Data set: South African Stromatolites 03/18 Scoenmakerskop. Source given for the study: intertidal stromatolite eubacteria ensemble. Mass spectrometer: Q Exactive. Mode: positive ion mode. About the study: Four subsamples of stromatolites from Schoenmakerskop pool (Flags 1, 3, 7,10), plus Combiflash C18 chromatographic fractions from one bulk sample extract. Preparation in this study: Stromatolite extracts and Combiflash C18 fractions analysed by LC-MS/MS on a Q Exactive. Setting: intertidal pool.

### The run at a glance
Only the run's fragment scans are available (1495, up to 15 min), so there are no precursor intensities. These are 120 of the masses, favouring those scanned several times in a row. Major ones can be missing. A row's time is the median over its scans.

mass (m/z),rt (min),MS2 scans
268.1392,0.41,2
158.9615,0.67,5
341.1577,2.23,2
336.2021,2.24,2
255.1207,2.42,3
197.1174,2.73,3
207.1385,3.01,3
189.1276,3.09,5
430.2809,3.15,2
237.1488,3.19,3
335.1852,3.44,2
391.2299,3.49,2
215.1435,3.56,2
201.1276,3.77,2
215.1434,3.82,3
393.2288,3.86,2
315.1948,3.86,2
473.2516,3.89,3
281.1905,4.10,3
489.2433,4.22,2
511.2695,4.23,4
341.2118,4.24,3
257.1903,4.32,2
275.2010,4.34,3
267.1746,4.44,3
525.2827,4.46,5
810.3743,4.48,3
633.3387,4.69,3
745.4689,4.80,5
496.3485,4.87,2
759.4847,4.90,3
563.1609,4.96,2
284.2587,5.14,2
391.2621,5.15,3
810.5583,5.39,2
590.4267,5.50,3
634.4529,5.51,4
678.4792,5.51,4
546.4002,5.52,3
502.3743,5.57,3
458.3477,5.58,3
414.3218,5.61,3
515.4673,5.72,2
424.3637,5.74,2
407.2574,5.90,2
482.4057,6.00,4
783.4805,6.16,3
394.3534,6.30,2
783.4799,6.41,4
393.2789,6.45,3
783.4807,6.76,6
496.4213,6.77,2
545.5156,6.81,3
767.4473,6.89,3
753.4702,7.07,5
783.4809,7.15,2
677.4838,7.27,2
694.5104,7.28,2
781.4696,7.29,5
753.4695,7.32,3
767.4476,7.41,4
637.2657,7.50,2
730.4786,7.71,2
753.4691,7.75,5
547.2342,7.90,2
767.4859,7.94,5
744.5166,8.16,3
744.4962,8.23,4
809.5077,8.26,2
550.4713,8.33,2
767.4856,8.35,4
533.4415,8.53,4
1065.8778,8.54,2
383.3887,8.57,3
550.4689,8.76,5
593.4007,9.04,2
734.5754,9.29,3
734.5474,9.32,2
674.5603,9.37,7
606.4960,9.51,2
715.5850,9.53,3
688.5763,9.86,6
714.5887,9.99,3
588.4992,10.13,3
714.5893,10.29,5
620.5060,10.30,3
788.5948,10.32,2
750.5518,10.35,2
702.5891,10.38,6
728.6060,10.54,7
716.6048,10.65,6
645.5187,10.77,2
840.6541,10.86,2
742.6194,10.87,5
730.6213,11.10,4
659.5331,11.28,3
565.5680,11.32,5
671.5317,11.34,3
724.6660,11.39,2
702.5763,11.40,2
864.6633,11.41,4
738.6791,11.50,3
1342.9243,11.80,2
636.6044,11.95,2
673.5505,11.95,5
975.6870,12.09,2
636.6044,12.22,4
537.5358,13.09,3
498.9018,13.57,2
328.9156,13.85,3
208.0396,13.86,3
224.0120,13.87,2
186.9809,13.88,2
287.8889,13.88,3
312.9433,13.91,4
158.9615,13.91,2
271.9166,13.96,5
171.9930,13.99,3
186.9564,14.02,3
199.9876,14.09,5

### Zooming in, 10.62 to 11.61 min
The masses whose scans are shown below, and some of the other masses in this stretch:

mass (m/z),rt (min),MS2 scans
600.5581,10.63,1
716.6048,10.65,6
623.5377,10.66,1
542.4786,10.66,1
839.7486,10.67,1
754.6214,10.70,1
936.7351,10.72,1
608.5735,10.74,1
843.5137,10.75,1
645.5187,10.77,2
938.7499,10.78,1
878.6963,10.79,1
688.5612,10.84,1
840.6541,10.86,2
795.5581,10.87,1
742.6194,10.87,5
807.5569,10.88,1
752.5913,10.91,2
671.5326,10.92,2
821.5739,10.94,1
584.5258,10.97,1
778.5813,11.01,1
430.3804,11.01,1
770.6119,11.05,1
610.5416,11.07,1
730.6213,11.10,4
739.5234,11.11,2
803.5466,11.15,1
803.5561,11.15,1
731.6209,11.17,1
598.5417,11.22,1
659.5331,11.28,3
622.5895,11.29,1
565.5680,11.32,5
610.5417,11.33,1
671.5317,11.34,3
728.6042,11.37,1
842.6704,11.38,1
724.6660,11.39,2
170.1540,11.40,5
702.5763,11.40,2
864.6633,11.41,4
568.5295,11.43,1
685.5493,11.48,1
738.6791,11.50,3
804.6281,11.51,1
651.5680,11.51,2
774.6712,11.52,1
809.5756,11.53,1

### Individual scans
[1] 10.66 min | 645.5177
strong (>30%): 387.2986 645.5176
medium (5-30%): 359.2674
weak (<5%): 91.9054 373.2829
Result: Tentatively CCCCCCCCCC=CCCCCCCCC(=O)OC(CCCCCC)CCCCCC(=O)NC(CCCN)C(=O)O or a related isomer (C37H70N2O5, [M+Na]+). Estimated probability 0.52. Likely class: Carboxylic acids and derivatives. Another ion of the same compound would help confirm this.
Fragment ions:
  359.2674 C20H36N2NaO2+
  373.2829 C21H38N2NaO2+
  387.2986 C22H40N2NaO2+
  645.5176 precursor

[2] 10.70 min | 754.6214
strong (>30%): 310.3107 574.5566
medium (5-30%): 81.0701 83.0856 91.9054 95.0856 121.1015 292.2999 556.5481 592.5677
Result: Likely formula C44H83NO8 ([M+H]+, ion C44H84NO8+). Estimated probability 0.70. Likely class: Sphingolipids.
Fragment ions:
  81.0701 C6H9+
  83.0856 C6H11+
  95.0856 C7H11+
  121.1015 C9H13+
  292.2999 C20H38N+
  310.3107 C20H40NO+
  574.5566 C38H72NO2+
  592.5677 C38H74NO3+

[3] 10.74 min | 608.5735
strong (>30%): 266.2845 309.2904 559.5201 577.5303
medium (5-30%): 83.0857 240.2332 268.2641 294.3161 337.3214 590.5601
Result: Best formula C37H73N3O3 as [M+H]+; not identified further.
Fragment ions:
  83.0857 C6H11+
  240.2332 C15H30NO+
  266.2845 C18H36N+
  268.2641 C17H34NO+
  294.3161 C20H40N+
  309.2904 C19H37N2O+
  337.3214 C21H41N2O+
  559.5201 C36H67N2O2+
  577.5303 C36H69N2O3+

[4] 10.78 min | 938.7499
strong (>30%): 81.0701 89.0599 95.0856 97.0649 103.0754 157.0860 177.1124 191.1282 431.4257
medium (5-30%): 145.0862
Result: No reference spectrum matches. Formula: undetermined. Fragments with one fitting formula: 157.0860 C8H13O3+, 145.0862 C7H13O3+, 103.0754 C5H11O2+, 97.0649 C6H9O+, 95.0856 C7H11+, 89.0599 C4H9O2+, 81.0701 C6H9+.

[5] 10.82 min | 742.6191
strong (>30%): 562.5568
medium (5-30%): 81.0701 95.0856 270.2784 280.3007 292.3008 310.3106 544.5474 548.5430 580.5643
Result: Lipid HexCer 37:0;O3 (C43H85NO9, [M+H-H2O]+); chains and positions are not fixed. Estimated probability 0.92.
Fragment ions:
  81.0701 C6H9+
  95.0856 C7H11+
  270.2784 C17H36NO+
  280.3007 C19H38N+
  292.3008 C20H38N+
  310.3106 C20H40NO+
  544.5474 C37H70NO+
  562.5568 C37H72NO2+

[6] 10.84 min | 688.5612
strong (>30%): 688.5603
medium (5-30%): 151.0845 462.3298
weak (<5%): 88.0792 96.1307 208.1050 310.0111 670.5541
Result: Tentative composition C39H75N3NaO5+. Another ion of the same compound would help confirm this. Estimated probability 0.67.
Fragment ions:
  151.0845 C6H12N2NaO+
  208.1050 C8H15N3NaO2+
  462.3298 C24H45N3NaO4+
  688.5603 precursor

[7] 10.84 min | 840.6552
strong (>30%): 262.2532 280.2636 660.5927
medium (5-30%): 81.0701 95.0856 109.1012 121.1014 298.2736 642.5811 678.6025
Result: Lipid HexCer 42:3;O4 (C48H89NO10, [M+H]+); chains and positions are not fixed. Estimated probability 0.92.
Fragment ions:
  81.0701 C6H9+
  95.0856 C7H11+
  109.1012 C8H13+
  121.1014 C9H13+
  262.2532 C18H32N+
  280.2636 C18H34NO+
  298.2736 C18H36NO2+
  642.5811 C42H76NO3+
  660.5927 C42H78NO4+
  678.6025 C42H80NO5+

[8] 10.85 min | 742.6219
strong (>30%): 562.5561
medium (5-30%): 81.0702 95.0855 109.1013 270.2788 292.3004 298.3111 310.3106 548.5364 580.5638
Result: Lipid HexCer 37:0;O3 (C43H85NO9, [M+H-H2O]+); chains and positions are not fixed. Estimated probability 0.92.
Fragment ions:
  81.0702 C6H9+
  95.0855 C7H11+
  109.1013 C8H13+
  270.2788 C17H36NO+
  292.3004 C20H38N+
  298.3111 C19H40NO+
  310.3106 C20H40NO+
  562.5561 C37H72NO2+

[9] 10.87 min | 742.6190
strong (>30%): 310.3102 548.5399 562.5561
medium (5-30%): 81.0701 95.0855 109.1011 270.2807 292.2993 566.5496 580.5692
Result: Lipid HexCer 37:0;O3 (C43H85NO9, [M+H-H2O]+); chains and positions are not fixed. Estimated probability 0.92.
Fragment ions:
  81.0701 C6H9+
  95.0855 C7H11+
  109.1011 C8H13+
  292.2993 C20H38N+
  310.3102 C20H40NO+
  548.5399 C36H70NO2+
  562.5561 C37H72NO2+
  566.5496 C36H72NO3+
  580.5692 C37H74NO3+

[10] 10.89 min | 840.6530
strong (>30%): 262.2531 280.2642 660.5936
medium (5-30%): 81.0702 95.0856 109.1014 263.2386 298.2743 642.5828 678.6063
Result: Lipid HexCer 42:3;O4 (C48H89NO10, [M+H]+); chains and positions are not fixed. Estimated probability 0.92.
Fragment ions:
  81.0702 C6H9+
  95.0856 C7H11+
  109.1014 C8H13+
  262.2531 C18H32N+
  280.2642 C18H34NO+
  298.2743 C18H36NO2+
  642.5828 C42H76NO3+
  660.5936 C42H78NO4+
  678.6063 C42H80NO5+

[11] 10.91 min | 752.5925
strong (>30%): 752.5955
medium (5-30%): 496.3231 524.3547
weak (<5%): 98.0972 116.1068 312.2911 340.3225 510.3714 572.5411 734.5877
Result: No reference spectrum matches. Formula: undetermined. Fragments with one fitting formula: 116.1068 C6H14NO+, 98.0972 C6H12N+.

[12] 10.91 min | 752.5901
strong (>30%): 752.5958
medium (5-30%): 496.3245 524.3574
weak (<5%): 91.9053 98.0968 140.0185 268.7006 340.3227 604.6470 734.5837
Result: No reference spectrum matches. Ranked ion formulas (unconfirmed): C40H82NO11+ 0.33. Fragments with one fitting formula: 98.0968 C6H12N+.

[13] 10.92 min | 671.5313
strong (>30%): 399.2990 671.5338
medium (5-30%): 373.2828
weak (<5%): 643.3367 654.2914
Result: Tentative composition C39H72N2NaO5+. A better scan would help confirm this. Estimated probability 0.72.
Fragment ions:
  373.2828 C21H38N2NaO2+
  399.2990 C23H40N2NaO2+
  671.5338 precursor

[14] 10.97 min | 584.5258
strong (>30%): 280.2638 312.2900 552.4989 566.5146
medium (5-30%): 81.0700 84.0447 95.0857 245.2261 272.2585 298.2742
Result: Tentatively the lipid Cer 35:1;O4 (C35H69NO5, [M+H]+). Estimated probability 0.54.
Fragment ions:
  81.0700 C6H9+
  84.0447 C4H6NO+
  95.0857 C7H11+
  245.2261 C18H29+
  272.2585 C16H34NO2+
  280.2638 C18H34NO+
  298.2742 C18H36NO2+
  312.2900 C19H38NO2+
  552.4989 C34H66NO4+
  566.5146 C35H68NO4+

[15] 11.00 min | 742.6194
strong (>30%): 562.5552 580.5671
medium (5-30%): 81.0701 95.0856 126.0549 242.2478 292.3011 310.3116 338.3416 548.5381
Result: Probably HexCer 37:0;O3, C43H85NO9, as [M+H-H2O]+. Estimated probability 0.90.
Fragment ions:
  81.0701 C6H9+
  95.0856 C7H11+
  126.0549 C6H8NO2+
  242.2478 C15H32NO+
  292.3011 C20H38N+
  310.3116 C20H40NO+
  338.3416 C22H44NO+
  562.5552 C37H72NO2+
  580.5671 C37H74NO3+

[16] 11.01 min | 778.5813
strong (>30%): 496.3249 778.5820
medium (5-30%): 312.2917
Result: Tentative composition C43H81NNaO9+. Estimated probability 0.52.
Fragment ions:
  496.3249 C25H47NNaO7+
  778.5820 precursor

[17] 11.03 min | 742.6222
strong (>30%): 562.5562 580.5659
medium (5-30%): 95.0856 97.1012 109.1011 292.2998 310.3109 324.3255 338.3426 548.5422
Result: Lipid HexCer 37:0;O3 (C43H85NO9, [M+H-H2O]+); chains and positions are not fixed. Estimated probability 0.91.
Fragment ions:
  95.0856 C7H11+
  97.1012 C7H13+
  109.1011 C8H13+
  292.2998 C20H38N+
  310.3109 C20H40NO+
  324.3255 C21H42NO+
  338.3426 C22H44NO+
  548.5422 C36H70NO2+
  562.5562 C37H72NO2+
  580.5659 C37H74NO3+

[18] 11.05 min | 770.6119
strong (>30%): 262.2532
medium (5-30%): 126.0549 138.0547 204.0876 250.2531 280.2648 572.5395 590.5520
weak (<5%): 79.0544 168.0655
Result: Tentatively the lipid HexCer 38:2;O3 (C44H83NO9, [M+H]+). Estimated probability 0.58.
Fragment ions:
  79.0544 C6H7+
  126.0549 C6H8NO2+
  138.0547 C7H8NO2+
  168.0655 C8H10NO3+
  204.0876 C8H14NO5+
  250.2531 C17H32N+
  262.2532 C18H32N+
  280.2648 C18H34NO+
  572.5395 C38H70NO2+
  590.5520 C38H72NO3+

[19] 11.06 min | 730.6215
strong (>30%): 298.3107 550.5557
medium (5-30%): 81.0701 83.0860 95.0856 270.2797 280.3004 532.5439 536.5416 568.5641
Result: Likely formula C42H83NO8 ([M+H]+, ion C42H84NO8+). Estimated probability 0.97. Likely class: Sphingolipids.
Fragment ions:
  81.0701 C6H9+
  83.0860 C6H11+
  95.0856 C7H11+
  270.2797 C17H36NO+
  280.3004 C19H38N+
  298.3107 C19H40NO+
  532.5439 C36H70NO+
  536.5416 C35H70NO2+
  550.5557 C36H72NO2+

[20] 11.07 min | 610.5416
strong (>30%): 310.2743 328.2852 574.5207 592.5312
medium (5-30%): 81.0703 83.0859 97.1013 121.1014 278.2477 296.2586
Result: Likely formula C37H71NO5 ([M+H]+, ion C37H72NO5+). Estimated probability 0.80.
Fragment ions:
  81.0703 C6H9+
  83.0859 C6H11+
  97.1013 C7H13+
  121.1014 C9H13+
  278.2477 C18H32NO+
  296.2586 C18H34NO2+
  310.2743 C19H36NO2+
  328.2852 C19H38NO3+
  574.5207 C37H68NO3+
  592.5312 C37H70NO4+

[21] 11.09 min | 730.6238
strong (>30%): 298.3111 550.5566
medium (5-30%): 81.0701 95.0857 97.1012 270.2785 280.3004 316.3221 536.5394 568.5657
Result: Likely formula C42H83NO8 ([M+H]+, ion C42H84NO8+). Estimated probability 0.99. Likely class: Sphingolipids.
Fragment ions:
  81.0701 C6H9+
  95.0857 C7H11+
  97.1012 C7H13+
  270.2785 C17H36NO+
  280.3004 C19H38N+
  298.3111 C19H40NO+
  316.3221 C19H42NO2+
  536.5394 C35H70NO2+
  550.5566 C36H72NO2+
  568.5657 C36H74NO3+

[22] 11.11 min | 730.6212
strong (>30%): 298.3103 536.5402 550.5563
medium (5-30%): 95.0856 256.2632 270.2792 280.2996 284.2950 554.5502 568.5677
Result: Likely formula C42H83NO8 ([M+H]+, ion C42H84NO8+). Estimated probability 0.98. Likely class: Sphingolipids.
Fragment ions:
  95.0856 C7H11+
  256.2632 C16H34NO+
  270.2792 C17H36NO+
  280.2996 C19H38N+
  284.2950 C18H38NO+
  298.3103 C19H40NO+
  536.5402 C35H70NO2+
  550.5563 C36H72NO2+
  554.5502 C35H72NO3+
  568.5677 C36H74NO3+

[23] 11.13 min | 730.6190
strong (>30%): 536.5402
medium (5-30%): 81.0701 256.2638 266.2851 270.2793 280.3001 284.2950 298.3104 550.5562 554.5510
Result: The ion is C42H84NO8+. Estimated probability 0.99. Likely class: Sphingolipids.
Fragment ions:
  81.0701 C6H9+
  256.2638 C16H34NO+
  266.2851 C18H36N+
  270.2793 C17H36NO+
  280.3001 C19H38N+
  284.2950 C18H38NO+
  298.3104 C19H40NO+
  536.5402 C35H70NO2+
  550.5562 C36H72NO2+
  554.5510 C35H72NO3+

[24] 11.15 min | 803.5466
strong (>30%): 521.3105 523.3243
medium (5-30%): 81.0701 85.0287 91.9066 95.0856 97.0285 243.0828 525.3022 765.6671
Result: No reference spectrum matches. Formula: undetermined. Fragments with one fitting formula: 97.0285 C5H5O2+, 95.0856 C7H11+, 85.0287 C4H5O2+, 81.0701 C6H9+.

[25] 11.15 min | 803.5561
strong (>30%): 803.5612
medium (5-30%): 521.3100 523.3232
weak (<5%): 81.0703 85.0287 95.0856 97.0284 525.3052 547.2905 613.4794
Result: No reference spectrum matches. Formula: undetermined. Fragments with one fitting formula: 97.0284 C5H5O2+, 95.0856 C7H11+, 85.0287 C4H5O2+, 81.0703 C6H9+.

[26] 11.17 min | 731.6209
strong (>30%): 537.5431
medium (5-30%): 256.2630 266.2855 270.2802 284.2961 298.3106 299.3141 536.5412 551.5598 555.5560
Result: Tentative composition C42H84NO8+. What was isolated is the M+1 isotope of that ion.

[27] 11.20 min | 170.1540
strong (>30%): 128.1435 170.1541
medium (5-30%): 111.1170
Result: Likely formula C10H19NO ([M+H]+, ion C10H20NO+). Estimated probability 0.92.
Fragment ions:
  111.1170 C8H15+
  128.1435 C8H18N+
  170.1541 precursor

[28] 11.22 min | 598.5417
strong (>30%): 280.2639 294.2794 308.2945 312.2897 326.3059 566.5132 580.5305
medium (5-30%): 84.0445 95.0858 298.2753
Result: Likely formula C36H71NO5 ([M+H]+, ion C36H72NO5+). Estimated probability 0.96.
Fragment ions:
  84.0445 C4H6NO+
  95.0858 C7H11+
  280.2639 C18H34NO+
  294.2794 C19H36NO+
  298.2753 C18H36NO2+
  308.2945 C20H38NO+
  312.2897 C19H38NO2+
  326.3059 C20H40NO2+
  566.5132 C35H68NO4+
  580.5305 C36H70NO4+

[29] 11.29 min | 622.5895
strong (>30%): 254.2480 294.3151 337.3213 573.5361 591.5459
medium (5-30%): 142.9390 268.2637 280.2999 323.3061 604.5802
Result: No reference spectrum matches. Ranked ion formulas (unconfirmed): C38H76N3O3+ 0.15. Losses from the precursor: H2O to 604.5802, CH5N to 591.5459.

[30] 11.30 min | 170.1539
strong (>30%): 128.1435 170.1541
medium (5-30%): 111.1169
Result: Likely formula C10H19NO ([M+H]+, ion C10H20NO+). Estimated probability 0.92.
Fragment ions:
  111.1169 C8H15+
  128.1435 C8H18N+
  170.1541 precursor

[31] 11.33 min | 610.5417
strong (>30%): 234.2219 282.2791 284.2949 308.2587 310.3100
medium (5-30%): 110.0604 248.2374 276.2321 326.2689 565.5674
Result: Likely formula C37H71NO5 ([M+H]+, ion C37H72NO5+). Estimated probability 0.98.
Fragment ions:
  110.0604 C6H8NO+
  234.2219 C16H28N+
  248.2374 C17H30N+
  276.2321 C18H30NO+
  282.2791 C18H36NO+
  284.2949 C18H38NO+
  308.2587 C19H34NO2+
  310.3100 C20H40NO+
  326.2689 C19H36NO3+

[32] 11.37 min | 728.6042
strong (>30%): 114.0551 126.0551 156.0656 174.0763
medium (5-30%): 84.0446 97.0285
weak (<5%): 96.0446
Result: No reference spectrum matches. Ranked ion formulas (unconfirmed): C42H82NO8+ 0.88. Top candidate: [M+H]+ of C42H81NO8. Under C42H82NO8+: fragments: 174.0763 C7H12NO4+, 156.0656 C7H10NO3+, 126.0551 C6H8NO2+, 114.0551 C5H8NO2+, 97.0285 C5H5O2+, 96.0446 C5H6NO+, 84.0446 C4H6NO+.

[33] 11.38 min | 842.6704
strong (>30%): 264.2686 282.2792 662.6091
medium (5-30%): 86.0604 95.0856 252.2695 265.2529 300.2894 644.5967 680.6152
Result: Likely formula C48H91NO10 ([M+H]+, ion C48H92NO10+). Estimated probability 0.96. Likely class: Sphingolipids.
Fragment ions:
  86.0604 C4H8NO+
  95.0856 C7H11+
  252.2695 C17H34N+
  264.2686 C18H34N+
  265.2529 C18H33O+
  282.2792 C18H36NO+
  300.2894 C18H38NO2+
  644.5967 C42H78NO3+
  662.6091 C42H80NO4+

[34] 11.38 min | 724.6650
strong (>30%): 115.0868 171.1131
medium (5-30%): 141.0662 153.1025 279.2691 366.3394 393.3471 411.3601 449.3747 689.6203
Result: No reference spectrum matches. Formula: undetermined. Fragments with one fitting formula: 171.1131 C8H15N2O2+, 153.1025 C8H13N2O+, 141.0662 C6H9N2O2+, 115.0868 C5H11N2O+.

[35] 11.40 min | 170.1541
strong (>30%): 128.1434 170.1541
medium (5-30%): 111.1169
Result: Likely formula C10H19NO ([M+H]+, ion C10H20NO+). Estimated probability 0.92.
Fragment ions:
  111.1169 C8H15+
  128.1434 C8H18N+
  170.1541 precursor

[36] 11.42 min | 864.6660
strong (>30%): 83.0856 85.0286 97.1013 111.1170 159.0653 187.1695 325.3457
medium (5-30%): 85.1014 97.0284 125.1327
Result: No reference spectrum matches. Formula: undetermined. Fragments with one fitting formula: 159.0653 C7H11O4+, 125.1327 C9H17+, 111.1170 C8H15+, 97.1013 C7H13+, 97.0284 C5H5O2+, 85.1014 C6H13+, 85.0286 C4H5O2+, 83.0856 C6H11+.

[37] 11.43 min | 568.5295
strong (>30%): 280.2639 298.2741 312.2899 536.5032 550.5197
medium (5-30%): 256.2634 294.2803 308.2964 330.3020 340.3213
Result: Likely formula C35H69NO4 ([M+H]+, ion C35H70NO4+). Estimated probability 0.98.
Fragment ions:
  256.2634 C16H34NO+
  280.2639 C18H34NO+
  294.2803 C19H36NO+
  298.2741 C18H36NO2+
  312.2899 C19H38NO2+
  340.3213 C21H42NO2+
  536.5032 C34H66NO3+
  550.5197 C35H68NO3+

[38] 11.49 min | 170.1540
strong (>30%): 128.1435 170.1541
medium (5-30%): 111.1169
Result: Likely formula C10H19NO ([M+H]+, ion C10H20NO+). Estimated probability 0.92.
Fragment ions:
  111.1169 C8H15+
  128.1435 C8H18N+
  170.1541 precursor

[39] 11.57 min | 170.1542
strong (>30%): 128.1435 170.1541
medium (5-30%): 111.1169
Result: Likely formula C10H19NO ([M+H]+, ion C10H20NO+). Estimated probability 0.92.
Fragment ions:
  111.1169 C8H15+
  128.1435 C8H18N+
  170.1541 precursor

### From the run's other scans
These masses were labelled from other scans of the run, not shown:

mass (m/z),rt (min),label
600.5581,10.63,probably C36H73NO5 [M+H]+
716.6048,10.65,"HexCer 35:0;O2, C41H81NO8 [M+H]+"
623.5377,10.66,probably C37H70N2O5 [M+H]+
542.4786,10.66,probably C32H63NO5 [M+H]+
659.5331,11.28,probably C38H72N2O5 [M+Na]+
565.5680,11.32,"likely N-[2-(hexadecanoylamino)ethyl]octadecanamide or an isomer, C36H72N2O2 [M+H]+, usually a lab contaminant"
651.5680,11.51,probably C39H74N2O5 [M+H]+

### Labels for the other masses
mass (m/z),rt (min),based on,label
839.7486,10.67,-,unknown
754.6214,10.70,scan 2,probably C44H83NO8 [M+H]+
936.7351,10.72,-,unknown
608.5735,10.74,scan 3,probably C37H73N3O3 [M+H]+
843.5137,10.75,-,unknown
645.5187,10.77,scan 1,"tentatively CCCCCCCCCC=CCCCCCCCC(=O)OC(CCCCCC)CCCCCC(=O)NC(CCCN)C(=O)O or an isomer, C37H70N2O5 [M+Na]+"
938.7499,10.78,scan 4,unknown
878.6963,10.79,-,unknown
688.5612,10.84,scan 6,tentatively C39H75N3NaO5+
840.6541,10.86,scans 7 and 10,"HexCer 42:3;O4, C48H89NO10 [M+H]+"
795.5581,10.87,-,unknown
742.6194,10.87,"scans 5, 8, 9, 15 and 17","HexCer 37:0;O3, C43H85NO9 [M+H-H2O]+"
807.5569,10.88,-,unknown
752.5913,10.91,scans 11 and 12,unknown
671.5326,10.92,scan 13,tentatively C39H72N2NaO5+
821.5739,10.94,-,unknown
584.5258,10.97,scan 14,"tentatively Cer 35:1;O4, C35H69NO5 [M+H]+"
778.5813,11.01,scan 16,tentatively C43H81NNaO9+
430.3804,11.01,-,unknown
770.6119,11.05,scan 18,"tentatively HexCer 38:2;O3, C44H83NO9 [M+H]+"
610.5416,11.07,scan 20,probably C37H71NO5 [M+H]+
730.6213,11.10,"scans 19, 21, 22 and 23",probably C42H83NO8 [M+H]+
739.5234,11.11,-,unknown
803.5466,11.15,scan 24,unknown
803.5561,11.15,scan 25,unknown
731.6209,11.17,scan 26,perhaps an isotope peak of C42H84NO8+
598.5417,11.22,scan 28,probably C36H71NO5 [M+H]+
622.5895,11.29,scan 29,unknown
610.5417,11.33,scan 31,probably C37H71NO5 [M+H]+
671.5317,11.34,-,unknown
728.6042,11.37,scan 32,unknown
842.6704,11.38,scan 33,probably C48H91NO10 [M+H]+
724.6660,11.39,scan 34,unknown
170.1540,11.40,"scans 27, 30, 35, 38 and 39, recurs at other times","probably C10H19NO [M+H]+ (perhaps background, or a peak's tail)"
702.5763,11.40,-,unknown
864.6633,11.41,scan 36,unknown
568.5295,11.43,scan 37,probably C35H69NO4 [M+H]+
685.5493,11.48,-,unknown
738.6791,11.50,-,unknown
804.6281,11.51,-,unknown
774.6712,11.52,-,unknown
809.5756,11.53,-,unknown